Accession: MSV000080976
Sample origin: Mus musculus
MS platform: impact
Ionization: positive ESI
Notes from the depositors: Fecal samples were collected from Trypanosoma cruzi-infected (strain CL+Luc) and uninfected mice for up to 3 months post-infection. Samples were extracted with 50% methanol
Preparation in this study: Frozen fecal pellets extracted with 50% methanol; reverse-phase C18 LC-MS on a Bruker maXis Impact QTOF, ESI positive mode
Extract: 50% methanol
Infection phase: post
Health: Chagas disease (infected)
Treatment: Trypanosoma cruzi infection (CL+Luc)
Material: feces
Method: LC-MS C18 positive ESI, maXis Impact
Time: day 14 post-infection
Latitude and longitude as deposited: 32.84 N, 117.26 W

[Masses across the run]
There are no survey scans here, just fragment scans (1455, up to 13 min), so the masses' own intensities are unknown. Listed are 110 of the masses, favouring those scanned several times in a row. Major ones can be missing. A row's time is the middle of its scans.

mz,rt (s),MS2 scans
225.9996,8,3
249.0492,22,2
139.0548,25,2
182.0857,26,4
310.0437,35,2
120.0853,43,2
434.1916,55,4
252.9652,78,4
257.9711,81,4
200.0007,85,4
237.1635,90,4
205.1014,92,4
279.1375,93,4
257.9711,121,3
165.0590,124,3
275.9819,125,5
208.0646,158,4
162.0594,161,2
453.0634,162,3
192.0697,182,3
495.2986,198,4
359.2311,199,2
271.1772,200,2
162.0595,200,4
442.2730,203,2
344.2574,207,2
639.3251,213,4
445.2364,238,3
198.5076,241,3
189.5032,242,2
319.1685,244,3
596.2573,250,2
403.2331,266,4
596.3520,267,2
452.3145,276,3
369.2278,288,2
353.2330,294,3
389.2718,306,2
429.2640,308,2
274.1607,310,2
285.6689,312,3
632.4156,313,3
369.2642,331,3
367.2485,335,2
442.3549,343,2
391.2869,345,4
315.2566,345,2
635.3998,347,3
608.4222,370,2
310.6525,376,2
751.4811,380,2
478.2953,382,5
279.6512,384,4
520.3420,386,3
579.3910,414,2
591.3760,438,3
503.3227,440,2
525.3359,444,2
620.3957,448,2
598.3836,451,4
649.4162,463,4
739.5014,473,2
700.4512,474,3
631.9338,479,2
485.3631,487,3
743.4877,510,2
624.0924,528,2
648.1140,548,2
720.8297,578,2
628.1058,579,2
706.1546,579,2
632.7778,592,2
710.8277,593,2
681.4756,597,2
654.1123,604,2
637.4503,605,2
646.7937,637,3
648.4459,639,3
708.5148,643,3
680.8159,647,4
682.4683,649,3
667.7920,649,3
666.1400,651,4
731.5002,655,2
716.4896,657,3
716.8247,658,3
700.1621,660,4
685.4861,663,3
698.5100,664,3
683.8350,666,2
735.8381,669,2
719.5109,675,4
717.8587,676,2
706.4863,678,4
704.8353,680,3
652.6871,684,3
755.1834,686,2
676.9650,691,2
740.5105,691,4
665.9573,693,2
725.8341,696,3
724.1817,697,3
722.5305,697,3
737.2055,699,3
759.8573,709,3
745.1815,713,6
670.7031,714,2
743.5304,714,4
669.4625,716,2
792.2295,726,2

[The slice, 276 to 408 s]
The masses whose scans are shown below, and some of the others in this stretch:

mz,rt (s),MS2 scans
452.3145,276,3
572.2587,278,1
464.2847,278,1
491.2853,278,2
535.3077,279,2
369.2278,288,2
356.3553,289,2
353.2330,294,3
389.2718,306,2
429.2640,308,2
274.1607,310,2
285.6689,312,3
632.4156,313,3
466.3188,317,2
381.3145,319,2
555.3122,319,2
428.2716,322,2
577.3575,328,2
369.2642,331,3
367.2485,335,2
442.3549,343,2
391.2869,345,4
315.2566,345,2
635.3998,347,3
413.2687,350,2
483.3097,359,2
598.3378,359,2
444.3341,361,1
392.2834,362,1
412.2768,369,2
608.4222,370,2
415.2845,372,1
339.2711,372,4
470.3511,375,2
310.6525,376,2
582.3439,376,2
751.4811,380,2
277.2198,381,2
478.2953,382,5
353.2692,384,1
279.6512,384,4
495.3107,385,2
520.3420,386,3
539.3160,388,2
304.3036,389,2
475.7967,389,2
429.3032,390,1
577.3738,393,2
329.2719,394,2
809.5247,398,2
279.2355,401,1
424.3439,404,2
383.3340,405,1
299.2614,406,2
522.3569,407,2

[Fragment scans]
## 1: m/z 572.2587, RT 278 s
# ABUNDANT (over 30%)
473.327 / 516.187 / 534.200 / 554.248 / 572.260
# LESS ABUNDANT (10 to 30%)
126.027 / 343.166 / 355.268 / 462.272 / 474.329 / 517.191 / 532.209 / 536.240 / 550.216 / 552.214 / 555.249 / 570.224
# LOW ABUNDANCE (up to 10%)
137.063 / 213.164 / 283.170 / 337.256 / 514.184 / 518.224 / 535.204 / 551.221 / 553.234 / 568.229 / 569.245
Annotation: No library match. No formula scored well. Losses from the precursor: H2O to 554.248, 2 H2O to 536.240, 3 H2O to 518.224.

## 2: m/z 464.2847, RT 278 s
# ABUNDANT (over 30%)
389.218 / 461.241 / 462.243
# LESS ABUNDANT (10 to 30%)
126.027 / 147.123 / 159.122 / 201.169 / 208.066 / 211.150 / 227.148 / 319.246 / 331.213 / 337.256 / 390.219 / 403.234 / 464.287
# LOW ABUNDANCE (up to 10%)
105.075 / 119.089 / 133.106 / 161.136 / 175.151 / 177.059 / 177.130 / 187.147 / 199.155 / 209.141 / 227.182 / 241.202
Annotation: Best ion formula, uncertain: C26H42NO4S+. Estimated probability 0.52.
Assigned peaks:
  m/z 105.075 C5H13S+
  m/z 119.089 C6H15S+
  m/z 133.106 C7H17S+
  m/z 159.122 C9H19S+
  m/z 161.136 C9H21S+
  m/z 177.059 C7H13O3S+
  m/z 201.169 C12H25S+
  m/z 208.066 C7H14NO4S+
  m/z 211.150 C16H19+
  m/z 227.148 C13H23OS+
  m/z 241.202 C15H29S+
  m/z 331.213 C21H31OS+
  m/z 389.218 C23H33O3S+ loss of C3H9NO
  m/z 403.234 C24H35O3S+ loss of C2H7NO
  m/z 464.287 C26H42NO4S+ precursor

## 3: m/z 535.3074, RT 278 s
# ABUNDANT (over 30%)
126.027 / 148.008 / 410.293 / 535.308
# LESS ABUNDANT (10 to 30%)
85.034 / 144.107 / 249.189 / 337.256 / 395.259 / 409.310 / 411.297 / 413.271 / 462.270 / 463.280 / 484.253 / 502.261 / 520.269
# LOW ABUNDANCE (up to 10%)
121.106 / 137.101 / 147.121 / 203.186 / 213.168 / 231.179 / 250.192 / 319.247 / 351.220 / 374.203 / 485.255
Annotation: Best ion formula, uncertain: C25H47N2O8S+. Estimated probability 0.64.
Assigned peaks:
  m/z 147.121 C8H19S+
  m/z 148.008 C4H6NO3S+
  m/z 203.186 C12H27S+
  m/z 213.168 C13H25S+
  m/z 231.179 C13H27OS+
  m/z 249.189 C13H29O2S+
  m/z 374.203 C18H32NO5S+
  m/z 463.280 C25H39N2O6+
  m/z 535.308 C25H47N2O8S+ precursor
Chance of each structure for C25H46N2O8S [M+H]+:
  C[N+](C)(C)CC(CC(=O)[O-])OC(=O)CCCCCCCC=CCCCCCC(=O)NCCS(=O)(=O)O (in silico) 22%
  none of these 78%

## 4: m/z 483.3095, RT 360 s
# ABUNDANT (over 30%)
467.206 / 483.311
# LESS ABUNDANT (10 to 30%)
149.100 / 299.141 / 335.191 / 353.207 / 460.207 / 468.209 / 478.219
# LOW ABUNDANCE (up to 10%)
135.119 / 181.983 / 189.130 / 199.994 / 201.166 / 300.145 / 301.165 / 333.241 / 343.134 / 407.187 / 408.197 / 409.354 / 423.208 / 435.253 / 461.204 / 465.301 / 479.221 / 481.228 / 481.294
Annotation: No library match. No formula scored well. Losses from the precursor: H2O to 465.301. By mass alone: 135.119 C10H15+.

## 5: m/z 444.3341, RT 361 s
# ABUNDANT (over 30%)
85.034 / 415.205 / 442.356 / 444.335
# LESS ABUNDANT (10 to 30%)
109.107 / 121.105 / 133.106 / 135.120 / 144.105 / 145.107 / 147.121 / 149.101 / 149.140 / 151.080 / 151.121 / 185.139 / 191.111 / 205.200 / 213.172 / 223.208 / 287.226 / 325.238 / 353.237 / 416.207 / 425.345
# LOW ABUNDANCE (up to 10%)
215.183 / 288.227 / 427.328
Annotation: Best ion formula, uncertain: C24H46NO6+.

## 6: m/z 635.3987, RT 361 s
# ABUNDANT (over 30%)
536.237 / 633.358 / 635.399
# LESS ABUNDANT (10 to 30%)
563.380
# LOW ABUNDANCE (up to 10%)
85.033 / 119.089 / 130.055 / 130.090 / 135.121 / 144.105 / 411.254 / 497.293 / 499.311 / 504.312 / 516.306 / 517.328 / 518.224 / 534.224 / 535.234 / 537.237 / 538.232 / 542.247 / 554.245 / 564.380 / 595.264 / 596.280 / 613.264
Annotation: Best ion formula, uncertain: C30H60NaO12+. Another ion of the same compound would help confirm this.

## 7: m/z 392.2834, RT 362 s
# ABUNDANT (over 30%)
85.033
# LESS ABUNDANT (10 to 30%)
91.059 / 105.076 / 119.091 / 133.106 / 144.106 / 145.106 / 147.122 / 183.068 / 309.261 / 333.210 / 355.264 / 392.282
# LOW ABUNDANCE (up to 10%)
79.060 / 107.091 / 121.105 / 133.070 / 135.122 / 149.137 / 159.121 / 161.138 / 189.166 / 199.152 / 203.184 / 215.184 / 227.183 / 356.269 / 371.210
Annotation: Best ion formula, uncertain: C23H38NO4+. A better scan would help confirm this. Some main peaks are unassigned, so the spectrum may be mixed.

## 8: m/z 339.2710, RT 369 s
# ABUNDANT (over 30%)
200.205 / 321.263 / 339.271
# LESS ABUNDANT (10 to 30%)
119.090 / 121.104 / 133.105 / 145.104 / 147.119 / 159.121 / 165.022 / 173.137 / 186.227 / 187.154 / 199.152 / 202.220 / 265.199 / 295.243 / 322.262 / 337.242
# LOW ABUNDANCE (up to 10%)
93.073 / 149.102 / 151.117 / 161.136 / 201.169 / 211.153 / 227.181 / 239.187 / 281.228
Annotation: Ion formula C24H35O+; adduct and structure open. A better scan would help confirm this. Some main peaks are unassigned, so the spectrum may be mixed.

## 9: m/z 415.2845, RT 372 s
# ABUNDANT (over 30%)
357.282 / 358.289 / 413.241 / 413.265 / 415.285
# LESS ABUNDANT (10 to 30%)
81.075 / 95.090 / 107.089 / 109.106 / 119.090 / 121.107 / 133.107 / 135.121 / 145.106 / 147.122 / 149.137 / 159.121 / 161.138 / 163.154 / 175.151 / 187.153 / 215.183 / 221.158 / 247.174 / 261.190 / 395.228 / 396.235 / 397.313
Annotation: Ion formula C24H40NaO4+; adduct and structure open. A better scan would help confirm this. Some main peaks are unassigned, so the spectrum may be mixed.

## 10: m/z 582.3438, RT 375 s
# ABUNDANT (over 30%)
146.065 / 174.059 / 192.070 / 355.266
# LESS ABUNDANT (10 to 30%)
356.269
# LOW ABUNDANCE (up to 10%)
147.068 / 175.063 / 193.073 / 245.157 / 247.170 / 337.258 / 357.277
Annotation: Ion formula C34H48NO7+; adduct and structure open. A better scan would help confirm this.

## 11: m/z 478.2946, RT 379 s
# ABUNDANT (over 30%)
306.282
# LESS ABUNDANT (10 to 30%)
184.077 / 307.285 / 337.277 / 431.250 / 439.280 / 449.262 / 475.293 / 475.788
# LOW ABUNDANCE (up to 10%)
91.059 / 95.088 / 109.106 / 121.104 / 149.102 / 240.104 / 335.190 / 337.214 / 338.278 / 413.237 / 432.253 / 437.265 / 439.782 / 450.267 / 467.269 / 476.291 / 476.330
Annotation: Best ion formula, uncertain: C23H45NO7P+. Estimated probability 0.79.
Assigned peaks:
  m/z 184.077 C12H10NO+
  m/z 240.104 C15H14NO2+
  m/z 306.282 C20H36NO+
  m/z 337.214 C16H34O5P+
  m/z 337.277 C21H37O3+
  m/z 437.265 C21H42O7P+ loss of C2H3N
  m/z 439.280 C21H44O7P+ loss of C2HN

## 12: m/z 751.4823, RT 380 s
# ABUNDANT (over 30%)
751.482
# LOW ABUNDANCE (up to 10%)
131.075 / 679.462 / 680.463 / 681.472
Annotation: Best ion formula, uncertain: C36H72NaO14+. Another ion of the same compound would help confirm this. Estimated probability 0.80.

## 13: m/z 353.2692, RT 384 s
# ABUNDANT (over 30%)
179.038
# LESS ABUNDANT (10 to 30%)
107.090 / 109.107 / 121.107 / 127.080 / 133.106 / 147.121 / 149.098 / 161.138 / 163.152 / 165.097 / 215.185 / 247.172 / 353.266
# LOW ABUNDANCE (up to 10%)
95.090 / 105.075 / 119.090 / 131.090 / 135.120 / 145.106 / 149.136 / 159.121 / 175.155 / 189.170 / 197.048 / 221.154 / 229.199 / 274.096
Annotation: Best ion formula, uncertain: C21H37O4+. A better scan would help confirm this. Some main peaks are unassigned, so the spectrum may be mixed.

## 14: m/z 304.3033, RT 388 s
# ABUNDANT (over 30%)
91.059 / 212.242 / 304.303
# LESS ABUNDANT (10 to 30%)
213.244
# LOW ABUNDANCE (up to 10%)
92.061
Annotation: Ion formula C21H38N+; adduct and structure open. A better scan would help confirm this. Some main peaks are unassigned, so the spectrum may be mixed.

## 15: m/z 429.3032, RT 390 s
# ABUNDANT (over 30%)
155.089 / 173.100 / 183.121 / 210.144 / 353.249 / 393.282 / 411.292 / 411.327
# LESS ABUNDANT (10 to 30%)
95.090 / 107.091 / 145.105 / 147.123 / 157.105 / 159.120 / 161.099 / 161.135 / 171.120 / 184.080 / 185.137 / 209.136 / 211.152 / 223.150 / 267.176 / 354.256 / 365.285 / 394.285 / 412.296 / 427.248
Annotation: Best ion formula, uncertain: C27H41O4+. A better scan would help confirm this. Some main peaks are unassigned, so the spectrum may be mixed.

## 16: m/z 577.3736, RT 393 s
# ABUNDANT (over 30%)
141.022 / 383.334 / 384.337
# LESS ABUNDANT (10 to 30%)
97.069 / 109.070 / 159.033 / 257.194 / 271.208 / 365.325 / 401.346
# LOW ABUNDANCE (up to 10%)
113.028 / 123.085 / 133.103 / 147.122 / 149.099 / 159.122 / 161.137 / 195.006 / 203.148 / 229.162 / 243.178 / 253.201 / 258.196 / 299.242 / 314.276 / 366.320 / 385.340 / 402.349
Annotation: C33H53O8+; most likely C33H52O8 as [M+H]+. No structure assigned. Estimated probability 0.87.
Assigned peaks:
  m/z 257.194 C18H25O+
  m/z 271.208 C19H27O+
  m/z 365.325 C27H41+
  m/z 383.334 C27H43O+
  m/z 401.346 C27H45O2+

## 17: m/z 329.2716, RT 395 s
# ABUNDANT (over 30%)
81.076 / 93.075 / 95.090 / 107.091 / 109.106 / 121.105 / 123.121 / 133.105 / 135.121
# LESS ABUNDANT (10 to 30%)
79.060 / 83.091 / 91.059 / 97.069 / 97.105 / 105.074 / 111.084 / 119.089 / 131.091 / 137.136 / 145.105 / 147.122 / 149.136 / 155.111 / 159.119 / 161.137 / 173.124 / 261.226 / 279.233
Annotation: Ion formula C19H37O4+; adduct and structure open. Some main peaks are unassigned, so the spectrum may be mixed.

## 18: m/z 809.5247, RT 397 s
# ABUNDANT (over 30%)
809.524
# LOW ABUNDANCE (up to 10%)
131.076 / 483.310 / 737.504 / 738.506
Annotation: C39H78NaO15+; most likely C39H78O15 as [M+Na]+. No structure assigned. Another ion of the same compound would help confirm this. Estimated probability 0.71.

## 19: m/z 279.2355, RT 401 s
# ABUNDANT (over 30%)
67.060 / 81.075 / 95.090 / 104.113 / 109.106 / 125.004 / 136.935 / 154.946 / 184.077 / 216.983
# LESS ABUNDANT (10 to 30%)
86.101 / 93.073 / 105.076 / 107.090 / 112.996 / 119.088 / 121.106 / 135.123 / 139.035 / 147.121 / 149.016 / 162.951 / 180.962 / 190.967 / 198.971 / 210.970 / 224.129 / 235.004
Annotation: Best ion formula, uncertain: C18H31O2+. A better scan would help confirm this. Some main peaks are unassigned, so the spectrum may be mixed.

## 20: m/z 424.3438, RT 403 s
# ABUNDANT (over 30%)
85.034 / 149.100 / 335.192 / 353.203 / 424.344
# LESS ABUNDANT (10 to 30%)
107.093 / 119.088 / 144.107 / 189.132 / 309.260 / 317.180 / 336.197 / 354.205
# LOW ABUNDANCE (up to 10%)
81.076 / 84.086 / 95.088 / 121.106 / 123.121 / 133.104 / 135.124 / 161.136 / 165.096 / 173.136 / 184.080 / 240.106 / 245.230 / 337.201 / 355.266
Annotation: Best ion formula, uncertain: C25H46NO4+. Some main peaks are unassigned, so the spectrum may be mixed.

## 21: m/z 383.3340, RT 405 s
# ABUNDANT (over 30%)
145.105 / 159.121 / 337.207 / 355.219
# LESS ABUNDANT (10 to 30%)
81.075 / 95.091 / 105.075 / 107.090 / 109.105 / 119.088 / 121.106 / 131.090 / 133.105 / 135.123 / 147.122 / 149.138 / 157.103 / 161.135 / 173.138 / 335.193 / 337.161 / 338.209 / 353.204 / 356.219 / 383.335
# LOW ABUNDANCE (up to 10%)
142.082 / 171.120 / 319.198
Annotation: Best ion formula, uncertain: C27H43O+. A better scan would help confirm this. Some main peaks are unassigned, so the spectrum may be mixed.

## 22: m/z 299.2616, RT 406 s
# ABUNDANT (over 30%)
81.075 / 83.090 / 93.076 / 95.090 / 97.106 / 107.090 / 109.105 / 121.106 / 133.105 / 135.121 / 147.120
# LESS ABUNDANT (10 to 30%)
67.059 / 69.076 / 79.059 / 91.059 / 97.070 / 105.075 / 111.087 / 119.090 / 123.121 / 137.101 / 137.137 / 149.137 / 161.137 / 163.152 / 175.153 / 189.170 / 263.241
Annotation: Ion formula C18H35O3+; adduct and structure open. A better scan would help confirm this. Some main peaks are unassigned, so the spectrum may be mixed.

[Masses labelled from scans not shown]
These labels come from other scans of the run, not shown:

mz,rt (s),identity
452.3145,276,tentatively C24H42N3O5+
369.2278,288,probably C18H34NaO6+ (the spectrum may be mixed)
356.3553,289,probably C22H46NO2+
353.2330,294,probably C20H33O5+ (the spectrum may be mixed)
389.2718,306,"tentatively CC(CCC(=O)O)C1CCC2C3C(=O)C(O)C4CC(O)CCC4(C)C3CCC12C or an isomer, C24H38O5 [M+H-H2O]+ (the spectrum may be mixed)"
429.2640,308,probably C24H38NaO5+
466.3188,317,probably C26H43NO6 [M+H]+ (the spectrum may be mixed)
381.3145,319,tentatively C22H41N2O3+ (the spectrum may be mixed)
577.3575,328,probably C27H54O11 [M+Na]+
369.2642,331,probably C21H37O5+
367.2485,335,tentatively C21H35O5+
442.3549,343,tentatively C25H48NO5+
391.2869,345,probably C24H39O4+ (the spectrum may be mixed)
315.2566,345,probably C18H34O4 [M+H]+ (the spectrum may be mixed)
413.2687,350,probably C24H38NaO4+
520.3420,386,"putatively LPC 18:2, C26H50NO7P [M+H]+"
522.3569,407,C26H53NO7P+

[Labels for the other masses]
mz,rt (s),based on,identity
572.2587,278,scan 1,unlabelled
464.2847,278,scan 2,tentatively C26H42NO4S+
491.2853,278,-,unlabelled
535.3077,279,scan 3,tentatively C25H47N2O8S+
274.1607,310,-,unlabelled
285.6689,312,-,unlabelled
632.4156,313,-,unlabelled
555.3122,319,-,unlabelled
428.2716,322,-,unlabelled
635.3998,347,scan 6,tentatively C30H60NaO12+
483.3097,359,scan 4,unlabelled
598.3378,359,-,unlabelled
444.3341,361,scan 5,tentatively C24H46NO6+
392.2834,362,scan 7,tentatively C23H38NO4+ (the spectrum may be mixed)
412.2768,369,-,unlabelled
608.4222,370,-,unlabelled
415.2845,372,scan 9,probably C24H40NaO4+ (the spectrum may be mixed)
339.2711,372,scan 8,probably C24H35O+ (the spectrum may be mixed)
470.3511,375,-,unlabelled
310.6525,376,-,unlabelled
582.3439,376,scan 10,probably C34H48NO7+
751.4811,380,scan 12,tentatively C36H72NaO14+
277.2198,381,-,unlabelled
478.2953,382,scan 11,tentatively C23H45NO7P+
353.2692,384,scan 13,tentatively C21H37O4+ (the spectrum may be mixed)
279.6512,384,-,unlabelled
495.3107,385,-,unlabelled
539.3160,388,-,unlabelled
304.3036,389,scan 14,probably C21H38N+ (the spectrum may be mixed)
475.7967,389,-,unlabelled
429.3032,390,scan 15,tentatively C27H41O4+ (the spectrum may be mixed)
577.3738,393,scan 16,probably C33H52O8 [M+H]+
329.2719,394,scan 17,probably C19H37O4+ (the spectrum may be mixed)
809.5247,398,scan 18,probably C39H78O15 [M+Na]+
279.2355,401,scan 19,tentatively C18H31O2+ (the spectrum may be mixed)
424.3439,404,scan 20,tentatively C25H46NO4+ (the spectrum may be mixed)
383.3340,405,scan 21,tentatively C27H43O+ (the spectrum may be mixed)
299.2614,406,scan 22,probably C18H35O3+ (the spectrum may be mixed)